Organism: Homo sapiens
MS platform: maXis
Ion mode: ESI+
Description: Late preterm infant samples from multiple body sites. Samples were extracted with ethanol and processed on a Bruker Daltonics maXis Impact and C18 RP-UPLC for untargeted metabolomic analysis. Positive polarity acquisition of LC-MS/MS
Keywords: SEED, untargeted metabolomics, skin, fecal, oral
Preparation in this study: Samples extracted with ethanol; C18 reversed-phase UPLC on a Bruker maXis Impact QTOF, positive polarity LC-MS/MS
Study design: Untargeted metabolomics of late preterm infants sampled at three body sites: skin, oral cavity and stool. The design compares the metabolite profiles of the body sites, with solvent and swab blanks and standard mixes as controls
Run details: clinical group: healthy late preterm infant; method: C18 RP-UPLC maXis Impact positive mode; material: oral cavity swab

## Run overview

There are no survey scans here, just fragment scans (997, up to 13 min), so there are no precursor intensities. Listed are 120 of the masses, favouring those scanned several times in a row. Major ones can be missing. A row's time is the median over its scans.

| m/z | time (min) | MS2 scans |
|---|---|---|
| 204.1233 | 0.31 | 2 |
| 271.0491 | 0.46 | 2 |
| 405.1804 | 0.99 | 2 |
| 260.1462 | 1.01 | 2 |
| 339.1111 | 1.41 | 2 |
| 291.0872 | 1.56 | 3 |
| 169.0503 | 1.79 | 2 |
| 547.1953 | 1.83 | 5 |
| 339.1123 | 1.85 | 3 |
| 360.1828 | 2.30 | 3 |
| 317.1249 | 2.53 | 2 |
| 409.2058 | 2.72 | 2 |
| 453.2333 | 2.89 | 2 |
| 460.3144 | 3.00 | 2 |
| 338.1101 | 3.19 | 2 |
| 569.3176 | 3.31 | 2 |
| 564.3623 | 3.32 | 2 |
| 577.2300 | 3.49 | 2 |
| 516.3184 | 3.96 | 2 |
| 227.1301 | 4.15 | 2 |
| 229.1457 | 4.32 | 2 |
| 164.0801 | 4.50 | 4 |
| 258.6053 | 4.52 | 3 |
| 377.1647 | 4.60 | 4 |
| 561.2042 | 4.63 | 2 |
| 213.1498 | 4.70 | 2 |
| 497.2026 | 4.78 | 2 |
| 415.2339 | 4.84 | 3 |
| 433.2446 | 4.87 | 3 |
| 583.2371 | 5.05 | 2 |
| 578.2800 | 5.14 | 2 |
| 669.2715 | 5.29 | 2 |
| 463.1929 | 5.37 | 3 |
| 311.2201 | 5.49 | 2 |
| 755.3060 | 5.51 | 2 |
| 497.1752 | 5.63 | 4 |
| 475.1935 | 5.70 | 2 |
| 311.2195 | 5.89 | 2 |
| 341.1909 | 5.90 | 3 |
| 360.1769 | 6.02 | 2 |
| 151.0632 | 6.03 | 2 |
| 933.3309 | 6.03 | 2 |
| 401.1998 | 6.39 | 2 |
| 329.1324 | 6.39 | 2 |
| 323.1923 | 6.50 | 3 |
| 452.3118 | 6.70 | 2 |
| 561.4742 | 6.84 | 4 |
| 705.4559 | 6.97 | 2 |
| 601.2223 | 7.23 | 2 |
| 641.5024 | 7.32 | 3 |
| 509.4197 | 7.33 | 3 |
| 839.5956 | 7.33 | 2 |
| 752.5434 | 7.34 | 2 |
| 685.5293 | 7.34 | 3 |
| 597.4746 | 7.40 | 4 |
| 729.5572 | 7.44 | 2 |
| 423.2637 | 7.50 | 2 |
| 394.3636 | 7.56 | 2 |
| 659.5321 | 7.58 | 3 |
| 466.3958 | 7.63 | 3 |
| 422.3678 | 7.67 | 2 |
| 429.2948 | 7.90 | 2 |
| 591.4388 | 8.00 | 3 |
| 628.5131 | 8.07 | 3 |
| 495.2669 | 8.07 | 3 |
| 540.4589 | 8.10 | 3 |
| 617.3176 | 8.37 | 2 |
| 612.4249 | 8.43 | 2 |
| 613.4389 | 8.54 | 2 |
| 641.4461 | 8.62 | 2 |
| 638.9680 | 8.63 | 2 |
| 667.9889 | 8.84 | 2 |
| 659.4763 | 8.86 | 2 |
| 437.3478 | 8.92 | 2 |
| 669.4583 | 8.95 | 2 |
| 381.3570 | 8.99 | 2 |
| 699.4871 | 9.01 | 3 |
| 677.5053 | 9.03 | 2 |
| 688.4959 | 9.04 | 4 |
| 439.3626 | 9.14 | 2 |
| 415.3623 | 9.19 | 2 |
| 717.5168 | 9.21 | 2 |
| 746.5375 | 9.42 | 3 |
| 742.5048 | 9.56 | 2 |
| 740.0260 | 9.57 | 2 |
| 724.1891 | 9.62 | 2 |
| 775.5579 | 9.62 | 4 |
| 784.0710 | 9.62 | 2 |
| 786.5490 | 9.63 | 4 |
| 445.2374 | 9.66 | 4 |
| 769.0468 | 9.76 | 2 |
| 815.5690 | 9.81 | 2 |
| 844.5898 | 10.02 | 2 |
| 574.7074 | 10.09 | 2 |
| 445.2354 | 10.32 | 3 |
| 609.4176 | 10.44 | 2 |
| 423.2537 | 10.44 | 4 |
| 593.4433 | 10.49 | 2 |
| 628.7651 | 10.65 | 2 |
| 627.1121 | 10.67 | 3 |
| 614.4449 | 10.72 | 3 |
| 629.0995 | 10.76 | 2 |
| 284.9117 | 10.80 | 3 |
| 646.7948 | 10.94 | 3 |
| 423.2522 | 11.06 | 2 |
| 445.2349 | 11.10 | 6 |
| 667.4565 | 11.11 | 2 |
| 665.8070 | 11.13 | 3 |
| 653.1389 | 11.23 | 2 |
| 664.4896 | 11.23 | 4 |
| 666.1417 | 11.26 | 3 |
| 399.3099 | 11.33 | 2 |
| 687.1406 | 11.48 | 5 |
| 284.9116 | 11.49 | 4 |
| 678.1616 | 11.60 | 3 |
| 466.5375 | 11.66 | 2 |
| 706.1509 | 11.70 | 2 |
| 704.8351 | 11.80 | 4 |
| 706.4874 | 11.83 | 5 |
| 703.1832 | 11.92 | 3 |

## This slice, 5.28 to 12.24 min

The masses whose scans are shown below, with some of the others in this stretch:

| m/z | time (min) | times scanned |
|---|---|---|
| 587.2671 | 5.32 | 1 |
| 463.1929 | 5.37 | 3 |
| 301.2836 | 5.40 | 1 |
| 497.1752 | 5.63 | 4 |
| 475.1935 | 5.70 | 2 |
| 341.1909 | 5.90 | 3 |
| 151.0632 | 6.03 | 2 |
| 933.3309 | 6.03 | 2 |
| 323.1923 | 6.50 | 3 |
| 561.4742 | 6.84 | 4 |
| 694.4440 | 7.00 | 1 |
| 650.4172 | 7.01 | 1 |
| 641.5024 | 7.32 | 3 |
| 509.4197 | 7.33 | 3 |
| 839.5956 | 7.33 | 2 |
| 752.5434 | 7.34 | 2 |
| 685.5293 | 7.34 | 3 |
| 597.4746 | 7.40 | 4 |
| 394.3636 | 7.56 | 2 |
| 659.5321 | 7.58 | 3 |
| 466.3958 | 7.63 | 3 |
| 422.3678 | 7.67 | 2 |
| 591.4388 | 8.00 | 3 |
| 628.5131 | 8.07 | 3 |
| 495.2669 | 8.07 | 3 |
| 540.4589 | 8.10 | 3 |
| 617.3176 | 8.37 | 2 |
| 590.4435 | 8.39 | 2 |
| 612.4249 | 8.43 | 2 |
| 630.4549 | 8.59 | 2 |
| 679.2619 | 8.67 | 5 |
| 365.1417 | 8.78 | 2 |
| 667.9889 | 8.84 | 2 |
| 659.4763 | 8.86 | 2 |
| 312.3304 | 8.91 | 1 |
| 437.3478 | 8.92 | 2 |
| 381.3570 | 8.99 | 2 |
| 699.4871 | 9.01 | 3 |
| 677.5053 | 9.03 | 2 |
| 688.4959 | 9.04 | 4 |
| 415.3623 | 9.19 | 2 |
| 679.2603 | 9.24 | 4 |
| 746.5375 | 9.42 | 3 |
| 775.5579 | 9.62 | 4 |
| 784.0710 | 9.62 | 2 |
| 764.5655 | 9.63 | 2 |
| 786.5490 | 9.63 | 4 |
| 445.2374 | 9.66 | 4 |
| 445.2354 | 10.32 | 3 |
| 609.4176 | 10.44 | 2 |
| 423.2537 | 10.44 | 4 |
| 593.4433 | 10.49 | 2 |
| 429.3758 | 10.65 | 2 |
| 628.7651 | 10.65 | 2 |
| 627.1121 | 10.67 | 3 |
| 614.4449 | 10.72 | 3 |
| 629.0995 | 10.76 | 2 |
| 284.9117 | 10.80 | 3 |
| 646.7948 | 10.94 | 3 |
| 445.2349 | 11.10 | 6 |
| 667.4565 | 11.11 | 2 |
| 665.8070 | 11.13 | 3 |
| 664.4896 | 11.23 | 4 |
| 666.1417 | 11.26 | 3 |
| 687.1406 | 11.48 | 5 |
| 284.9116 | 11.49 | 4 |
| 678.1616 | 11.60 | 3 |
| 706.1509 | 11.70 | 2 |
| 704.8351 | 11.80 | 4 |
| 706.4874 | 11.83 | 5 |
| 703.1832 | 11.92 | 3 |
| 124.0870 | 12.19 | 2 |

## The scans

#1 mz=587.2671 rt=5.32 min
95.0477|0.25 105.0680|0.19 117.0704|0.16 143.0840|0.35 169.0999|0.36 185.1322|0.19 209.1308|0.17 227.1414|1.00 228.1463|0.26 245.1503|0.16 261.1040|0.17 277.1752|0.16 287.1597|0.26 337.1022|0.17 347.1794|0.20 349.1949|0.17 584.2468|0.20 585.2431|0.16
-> Likely formula C28H42O13 ([M+H]+, ion C28H43O13+). Another ion of the same compound would help confirm this. Confidence 0.79.
Fragment ions: 337.1022 C9H21O13+; 227.1414 C16H19O+; 185.1322 C14H17+; 169.0999 C13H13+; 117.0704 C9H9+; 95.0477 C6H7O+

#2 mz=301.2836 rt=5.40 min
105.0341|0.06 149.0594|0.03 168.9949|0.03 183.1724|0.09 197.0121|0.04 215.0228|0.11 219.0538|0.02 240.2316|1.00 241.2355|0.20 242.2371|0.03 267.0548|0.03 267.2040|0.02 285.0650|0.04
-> Ranked ion formulas (unconfirmed): C17H37N2O2+, score 0.08. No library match.

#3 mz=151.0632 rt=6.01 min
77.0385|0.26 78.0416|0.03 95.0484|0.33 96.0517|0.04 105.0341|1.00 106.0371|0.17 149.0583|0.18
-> Likely formula C6H6N4O ([M+H]+, ion C6H7N4O+). Confidence 0.91.

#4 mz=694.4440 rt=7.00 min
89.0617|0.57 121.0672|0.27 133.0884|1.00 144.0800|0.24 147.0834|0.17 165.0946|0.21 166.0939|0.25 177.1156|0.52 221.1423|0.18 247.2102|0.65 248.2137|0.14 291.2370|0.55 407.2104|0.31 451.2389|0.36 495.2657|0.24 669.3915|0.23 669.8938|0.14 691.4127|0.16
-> By mass alone: 89.0617 C4H9O2+. Commonly read as 89.0617 (polyethylene glycol unit), though other structures fit. No confident formula. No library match.

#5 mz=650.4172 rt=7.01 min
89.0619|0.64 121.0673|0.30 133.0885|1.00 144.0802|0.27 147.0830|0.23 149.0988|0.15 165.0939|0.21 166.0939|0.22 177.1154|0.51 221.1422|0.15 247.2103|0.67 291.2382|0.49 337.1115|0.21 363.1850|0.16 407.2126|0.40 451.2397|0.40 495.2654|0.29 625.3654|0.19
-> By mass alone: 89.0619 C4H9O2+. Commonly read as 89.0619 (polyethylene glycol unit), though other structures fit. No confident formula. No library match.

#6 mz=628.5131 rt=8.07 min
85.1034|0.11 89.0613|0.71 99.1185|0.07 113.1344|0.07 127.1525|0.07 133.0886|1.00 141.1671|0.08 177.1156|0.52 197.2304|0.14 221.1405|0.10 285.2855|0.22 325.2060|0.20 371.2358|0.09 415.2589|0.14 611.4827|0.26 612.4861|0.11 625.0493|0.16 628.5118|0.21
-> Neutral losses: NH3 to 611.4827. By mass alone: 113.1344 C8H17+, 99.1185 C7H15+, 89.0613 C4H9O2+, 85.1034 C6H13+. Commonly read as 89.0613 (polyethylene glycol unit), though other structures fit. No confident formula. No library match.

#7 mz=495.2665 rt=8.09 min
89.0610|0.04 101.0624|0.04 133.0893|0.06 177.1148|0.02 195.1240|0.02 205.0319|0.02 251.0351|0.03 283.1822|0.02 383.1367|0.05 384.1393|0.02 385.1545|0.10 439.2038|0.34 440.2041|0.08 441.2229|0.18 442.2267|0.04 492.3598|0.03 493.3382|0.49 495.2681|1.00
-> Best ion formula, uncertain: C30H40O4P+. This scan alone may not settle the call.

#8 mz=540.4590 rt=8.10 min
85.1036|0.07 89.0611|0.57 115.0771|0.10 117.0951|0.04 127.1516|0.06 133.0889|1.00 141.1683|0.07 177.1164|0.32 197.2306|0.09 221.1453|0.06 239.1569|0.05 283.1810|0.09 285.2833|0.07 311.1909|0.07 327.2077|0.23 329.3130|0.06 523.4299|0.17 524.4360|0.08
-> Best ion formula, uncertain: C32H62NO5+. This scan alone may not settle the call. Confidence 0.64.
Fragment ions: 285.2833 C18H37O2+; 115.0771 C6H11O2+

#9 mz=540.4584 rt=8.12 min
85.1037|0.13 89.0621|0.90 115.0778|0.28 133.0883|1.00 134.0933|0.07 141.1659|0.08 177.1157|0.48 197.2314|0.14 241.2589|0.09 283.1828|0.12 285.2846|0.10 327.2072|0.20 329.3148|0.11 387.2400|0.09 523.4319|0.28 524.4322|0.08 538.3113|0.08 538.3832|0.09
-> Neutral losses: NH3 to 523.4319. By mass alone: 141.1659 C10H21+, 115.0778 C6H11O2+. No confident formula. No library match.

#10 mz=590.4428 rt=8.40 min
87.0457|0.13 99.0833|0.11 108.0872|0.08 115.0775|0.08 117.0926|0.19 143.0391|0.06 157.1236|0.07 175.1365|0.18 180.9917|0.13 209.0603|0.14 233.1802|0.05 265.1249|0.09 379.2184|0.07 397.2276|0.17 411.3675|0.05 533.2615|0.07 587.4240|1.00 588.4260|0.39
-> By mass alone: 115.0775 C6H11O2+, 87.0457 C4H7O2+. No confident formula. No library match.

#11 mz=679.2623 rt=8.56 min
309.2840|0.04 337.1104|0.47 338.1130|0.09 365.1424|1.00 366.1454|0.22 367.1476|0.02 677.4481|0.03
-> Ranked ion formulas (unconfirmed): C33H43O15+, score 0.42. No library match.

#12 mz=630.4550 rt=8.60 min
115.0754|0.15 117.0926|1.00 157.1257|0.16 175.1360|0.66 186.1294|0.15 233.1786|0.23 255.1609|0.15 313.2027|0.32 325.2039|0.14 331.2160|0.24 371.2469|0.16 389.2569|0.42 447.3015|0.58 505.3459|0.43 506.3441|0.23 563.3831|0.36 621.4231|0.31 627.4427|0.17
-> Best ion formula, uncertain: C32H65NNaO9+. Another ion of the same compound would help confirm this. Confidence 0.63.
Fragment ions: 447.3015 C23H43O8+; 325.2039 C18H29O5+; 255.1609 C14H23O4+; 186.1294 C13H16N+; 117.0926 C6H13O2+; 115.0754 C6H11O2+

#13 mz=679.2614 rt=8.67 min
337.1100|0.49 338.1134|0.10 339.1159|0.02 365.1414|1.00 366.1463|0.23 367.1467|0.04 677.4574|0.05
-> Ranked ion formulas (unconfirmed): C33H43O15+, score 0.40. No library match.

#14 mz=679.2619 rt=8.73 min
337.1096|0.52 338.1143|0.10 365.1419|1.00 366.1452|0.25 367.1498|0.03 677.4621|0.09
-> Ranked ion formulas (unconfirmed): C33H43O15+, score 0.46. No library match.

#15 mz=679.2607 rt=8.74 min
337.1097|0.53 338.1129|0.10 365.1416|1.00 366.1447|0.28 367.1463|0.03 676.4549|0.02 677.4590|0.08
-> Ranked ion formulas (unconfirmed): C33H43O15+, score 0.37; C31H44NaO15+, score 0.10. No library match.

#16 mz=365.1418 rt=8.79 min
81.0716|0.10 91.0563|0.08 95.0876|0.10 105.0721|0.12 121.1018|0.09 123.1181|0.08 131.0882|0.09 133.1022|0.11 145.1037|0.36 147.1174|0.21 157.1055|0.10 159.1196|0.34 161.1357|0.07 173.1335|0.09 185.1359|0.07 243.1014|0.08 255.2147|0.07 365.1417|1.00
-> Best ion formula, uncertain: C20H22NaO5+. This scan alone may not settle the call. Confidence 0.77.
Fragment ions: 365.1417 C20H22NaO5+ precursor; 173.1335 C13H17+; 147.1174 C11H15+; 145.1037 C11H13+; 133.1022 C10H13+; 123.1181 C9H15+; 121.1018 C9H13+; 105.0721 C8H9+; 95.0876 C7H11+; 91.0563 C7H7+; 81.0716 C6H9+

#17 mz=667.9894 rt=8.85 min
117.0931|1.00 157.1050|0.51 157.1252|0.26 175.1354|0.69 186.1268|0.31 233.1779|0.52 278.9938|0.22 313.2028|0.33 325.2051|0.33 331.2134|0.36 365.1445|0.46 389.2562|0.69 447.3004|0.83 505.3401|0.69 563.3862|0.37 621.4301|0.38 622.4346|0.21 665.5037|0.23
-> By mass alone: 117.0931 C6H13O2+. No confident formula. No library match.

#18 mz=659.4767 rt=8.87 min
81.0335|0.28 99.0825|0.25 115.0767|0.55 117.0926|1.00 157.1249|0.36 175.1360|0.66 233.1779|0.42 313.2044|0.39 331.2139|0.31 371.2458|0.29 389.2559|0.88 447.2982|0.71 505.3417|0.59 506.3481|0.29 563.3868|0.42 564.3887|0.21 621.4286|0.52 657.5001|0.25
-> By mass alone: 157.1249 C9H17O2+, 99.0825 C6H11O+. No confident formula. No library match.

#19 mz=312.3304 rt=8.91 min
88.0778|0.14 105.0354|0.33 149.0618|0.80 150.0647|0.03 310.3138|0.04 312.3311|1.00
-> Ion formula C20H42NO+; adduct and structure open. This scan alone may not settle the call.

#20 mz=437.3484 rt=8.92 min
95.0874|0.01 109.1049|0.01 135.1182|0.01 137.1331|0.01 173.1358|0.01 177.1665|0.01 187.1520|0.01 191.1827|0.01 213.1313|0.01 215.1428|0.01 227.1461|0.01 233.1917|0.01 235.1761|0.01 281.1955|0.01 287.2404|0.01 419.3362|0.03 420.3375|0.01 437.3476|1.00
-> Ion formula C30H45O2+; adduct and structure open. Confidence 0.97. Likely class: Prenol lipids. This scan alone may not settle the call.
Fragment ions: 437.3476 C30H45O2+ precursor; 419.3362 C30H43O+ (H2O lost); 287.2404 C20H31O+; 233.1917 C16H25O+; 227.1461 C16H19O+; 215.1428 C15H19O+; 177.1665 C13H21+; 137.1331 C10H17+; 135.1182 C10H15+; 95.0874 C7H11+
Candidates for C30H44O2 [M+H]+, with the chance of each: CC1CCC2(C)CCC3(C)C(=CC(=O)C4C5(C)C=CC(=O)C(C)(C)C5CCC43C)C2C1C (in silico), p=0.10; CC1(C)CCC2(C)CCC3(C)C(=CC(=O)C4C5(C)C=CC(=O)C(C)(C)C5CCC43C)C2C1 (in silico), p=0.08; CC1(C)CCC2(C)CCC3(C)C(C(=O)C=C4C5(C)C=CC(=O)C(C)(C)C5CCC43C)C2C1, p=0.03; none of these, p=0.79

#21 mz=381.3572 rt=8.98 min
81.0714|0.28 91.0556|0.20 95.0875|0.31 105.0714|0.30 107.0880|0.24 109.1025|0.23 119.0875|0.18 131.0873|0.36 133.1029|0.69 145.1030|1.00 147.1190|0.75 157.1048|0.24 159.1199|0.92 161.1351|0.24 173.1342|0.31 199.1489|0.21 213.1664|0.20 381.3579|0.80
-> Likely formula C28H48O2 ([M+H-2H2O]+, ion C28H45+). Confidence 0.72.
Fragment ions: 213.1664 C16H21+; 199.1489 C15H19+; 173.1342 C13H17+; 161.1351 C12H17+; 147.1190 C11H15+; 145.1030 C11H13+; 133.1029 C10H13+; 131.0873 C10H11+; 119.0875 C9H11+; 109.1025 C8H13+; 105.0714 C8H9+; 95.0875 C7H11+; 91.0556 C7H7+; 81.0714 C6H9+

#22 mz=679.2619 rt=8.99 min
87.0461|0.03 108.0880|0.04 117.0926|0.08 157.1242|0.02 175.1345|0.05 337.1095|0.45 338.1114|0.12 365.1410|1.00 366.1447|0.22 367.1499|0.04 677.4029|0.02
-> Ranked ion formulas (unconfirmed): C33H43O15+, score 0.45. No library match.

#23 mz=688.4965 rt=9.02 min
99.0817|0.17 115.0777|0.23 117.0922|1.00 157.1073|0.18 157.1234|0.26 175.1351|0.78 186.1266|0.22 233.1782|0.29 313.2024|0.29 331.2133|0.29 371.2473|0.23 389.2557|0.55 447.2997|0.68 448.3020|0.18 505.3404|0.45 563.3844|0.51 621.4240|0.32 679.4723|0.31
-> Best ion formula, uncertain: C37H70NO10+. Another ion of the same compound would help confirm this. Confidence 0.56.
Fragment ions: 563.3844 C29H55O10+; 505.3404 C26H49O9+; 447.2997 C23H43O8+; 389.2557 C20H37O7+; 331.2133 C17H31O6+; 313.2024 C17H29O5+; 175.1351 C9H19O3+; 157.1234 C9H17O2+; 117.0922 C6H13O2+; 115.0777 C6H11O2+; 99.0817 C6H11O+

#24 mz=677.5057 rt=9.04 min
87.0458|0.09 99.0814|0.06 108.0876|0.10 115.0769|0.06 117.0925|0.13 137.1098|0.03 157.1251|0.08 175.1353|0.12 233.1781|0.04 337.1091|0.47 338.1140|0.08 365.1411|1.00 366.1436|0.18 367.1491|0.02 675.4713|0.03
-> Best ion formula, uncertain: C37H70N2NaO7+. This scan alone may not settle the call.

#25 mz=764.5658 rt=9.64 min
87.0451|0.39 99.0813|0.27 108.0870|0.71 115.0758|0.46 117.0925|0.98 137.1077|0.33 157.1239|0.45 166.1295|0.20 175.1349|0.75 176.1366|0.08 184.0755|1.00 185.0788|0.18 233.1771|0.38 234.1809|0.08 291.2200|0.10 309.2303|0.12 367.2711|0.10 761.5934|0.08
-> Level 3: PC O-36:6 | C44H78NO7P | [M+H]+.
Fragment ions: 233.1771 C12H25O4+; 175.1349 C9H19O3+; 157.1239 C9H17O2+; 117.0925 C6H13O2+; 115.0758 C6H11O2+; 99.0813 C6H11O+; 87.0451 C4H7O2+

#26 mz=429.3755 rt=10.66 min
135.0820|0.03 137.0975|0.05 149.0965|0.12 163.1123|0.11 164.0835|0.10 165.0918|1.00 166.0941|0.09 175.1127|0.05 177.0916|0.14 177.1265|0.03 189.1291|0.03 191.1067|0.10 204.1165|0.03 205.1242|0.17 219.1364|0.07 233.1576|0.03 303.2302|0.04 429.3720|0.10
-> Ion formula C29H49O2+; adduct and structure open. Confidence 0.99. Likely class: Prenol lipids.
Fragment ions: 429.3720 C29H49O2+ precursor; 219.1364 C14H19O2+; 205.1242 C13H17O2+; 191.1067 C12H15O2+; 177.0916 C11H13O2+; 175.1127 C12H15O+; 165.0918 C10H13O2+; 163.1123 C11H15O+; 149.0965 C10H13O+; 137.0975 C9H13O+
Candidates, with the chance of each: Cc1c(C)c2c(c(C)c1O)C=CC(C)(CCCC(C)CCCC(C)CCCC(C)C)O2 as [M+H]+, p=0.12; Tocopherylquinone, CC1=C(C)C(=O)C(CCC(C)(O)CCCC(C)CCCC(C)CCCC(C)C)=C(C)C1=O as [M+H-H2O]+, p=0.09; Cc1c(C)c2c(c(C)c1O)CCC(C)(CCCC(C)CCCC(C)CCCC(C)(C)O)O2 as [M+H-H2O]+, p=0.04; 13-hydroxy-alpha-tocopherol, Cc1c(C)c2c(c(C)c1O)CCC(C)(CCCC(C)CCCC(C)CCCC(C)CO)O2 as [M+H-H2O]+, p=0.03; none of these, p=0.72

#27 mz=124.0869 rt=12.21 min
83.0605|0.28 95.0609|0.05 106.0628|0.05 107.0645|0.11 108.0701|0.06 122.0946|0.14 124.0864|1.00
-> Ion formula C6H10N3+; adduct and structure open. Confidence 1.00. Likely class: Diazines.
Fragment ions: 124.0864 C6H10N3+ precursor; 95.0609 C5H7N2+ (CH3N lost); 83.0605 C4H7N2+ (C2H3N lost)

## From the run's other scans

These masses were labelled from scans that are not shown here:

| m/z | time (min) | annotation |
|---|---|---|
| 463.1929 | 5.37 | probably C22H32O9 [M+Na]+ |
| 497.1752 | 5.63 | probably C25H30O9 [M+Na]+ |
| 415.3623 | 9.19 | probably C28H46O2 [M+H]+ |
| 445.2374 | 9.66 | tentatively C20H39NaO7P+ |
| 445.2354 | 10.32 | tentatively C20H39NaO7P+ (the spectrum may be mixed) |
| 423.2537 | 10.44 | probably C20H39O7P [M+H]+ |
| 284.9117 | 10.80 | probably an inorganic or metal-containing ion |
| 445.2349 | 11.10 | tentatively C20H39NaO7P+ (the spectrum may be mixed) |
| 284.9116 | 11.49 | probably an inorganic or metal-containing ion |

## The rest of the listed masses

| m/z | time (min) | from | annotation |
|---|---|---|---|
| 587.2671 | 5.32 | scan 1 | probably C28H42O13 [M+H]+ |
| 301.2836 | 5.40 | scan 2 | unknown |
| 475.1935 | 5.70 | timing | probably [M+H]+ of the molecule that gives 497.1752 (C25H30O9) |
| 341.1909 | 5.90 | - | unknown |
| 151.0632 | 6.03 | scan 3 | probably C6H6N4O [M+H]+ |
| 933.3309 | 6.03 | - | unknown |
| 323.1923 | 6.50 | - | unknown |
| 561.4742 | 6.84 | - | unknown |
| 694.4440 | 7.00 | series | probably a PEG-type polymer or detergent, one of a series with steps of C2H4O |
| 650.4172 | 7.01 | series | probably a PEG-type polymer or detergent, one of a series with steps of C2H4O |
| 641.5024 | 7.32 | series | probably a PEG-type polymer or detergent, one of a series with steps of C2H4O |
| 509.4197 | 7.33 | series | probably a PEG-type polymer or detergent, one of a series with steps of C2H4O |
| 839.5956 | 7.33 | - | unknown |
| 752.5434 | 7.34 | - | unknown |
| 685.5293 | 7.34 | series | probably a PEG-type polymer or detergent, one of a series with steps of C2H4O |
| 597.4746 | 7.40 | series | probably a PEG-type polymer or detergent, one of a series with steps of C2H4O |
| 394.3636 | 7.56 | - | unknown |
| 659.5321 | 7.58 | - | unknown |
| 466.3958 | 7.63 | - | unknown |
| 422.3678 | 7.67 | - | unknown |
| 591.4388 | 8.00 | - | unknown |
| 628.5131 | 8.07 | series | probably a PEG-type polymer or detergent, one of a series with steps of C2H4O |
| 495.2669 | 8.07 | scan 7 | tentatively C30H40O4P+ |
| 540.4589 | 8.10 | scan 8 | tentatively C32H62NO5+, in a PEG-type series, so probably a contaminant |
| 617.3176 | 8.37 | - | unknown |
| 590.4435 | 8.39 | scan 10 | unknown |
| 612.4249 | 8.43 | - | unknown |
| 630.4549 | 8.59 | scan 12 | tentatively C32H65NNaO9+ |
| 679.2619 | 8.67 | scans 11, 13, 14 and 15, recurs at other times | unknown (perhaps background, or a peak's tail) |
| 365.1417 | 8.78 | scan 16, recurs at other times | tentatively C20H22NaO5+ (perhaps background, or a peak's tail) |
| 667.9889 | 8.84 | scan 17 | unknown |
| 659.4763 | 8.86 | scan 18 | unknown |
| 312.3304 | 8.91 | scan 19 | probably C20H42NO+ |
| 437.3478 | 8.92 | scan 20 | probably C30H45O2+ |
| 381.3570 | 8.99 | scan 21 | probably C28H48O2 [M+H-2H2O]+ |
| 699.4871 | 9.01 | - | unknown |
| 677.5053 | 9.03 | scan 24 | tentatively C37H70N2NaO7+ |
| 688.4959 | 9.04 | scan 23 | tentatively C37H70NO10+ |
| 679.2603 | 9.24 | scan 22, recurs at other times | unknown (perhaps background, or a peak's tail) |
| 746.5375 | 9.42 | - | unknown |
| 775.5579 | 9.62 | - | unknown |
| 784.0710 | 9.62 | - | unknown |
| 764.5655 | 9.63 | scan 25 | PC O-36:6, C44H78NO7P [M+H]+ |
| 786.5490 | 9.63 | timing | probably [M+Na]+ of the molecule that gives 764.5655 (PC O-36:6) |
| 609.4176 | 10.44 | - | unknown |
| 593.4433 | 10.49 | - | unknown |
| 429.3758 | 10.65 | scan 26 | C29H49O2+ |
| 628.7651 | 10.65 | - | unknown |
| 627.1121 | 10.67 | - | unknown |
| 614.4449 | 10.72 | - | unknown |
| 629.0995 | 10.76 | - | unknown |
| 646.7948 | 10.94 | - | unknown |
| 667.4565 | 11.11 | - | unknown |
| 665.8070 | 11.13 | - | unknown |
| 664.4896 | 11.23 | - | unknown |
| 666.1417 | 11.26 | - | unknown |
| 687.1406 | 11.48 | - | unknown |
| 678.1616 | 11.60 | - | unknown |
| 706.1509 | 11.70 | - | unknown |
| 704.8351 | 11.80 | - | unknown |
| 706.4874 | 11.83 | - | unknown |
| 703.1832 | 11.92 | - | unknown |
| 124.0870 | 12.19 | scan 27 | C6H10N3+ |

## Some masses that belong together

- At 5.63 min, 2 masses probably come from one molecule, C25H30O9: 497.1752 [M+Na]+ and 475.1935 [M+H]+.
- At 9.63 min, 2 masses probably come from one molecule, PC O-36:6 (C44H78NO7P): 764.5655 [M+H]+ and 786.5490 [M+Na]+.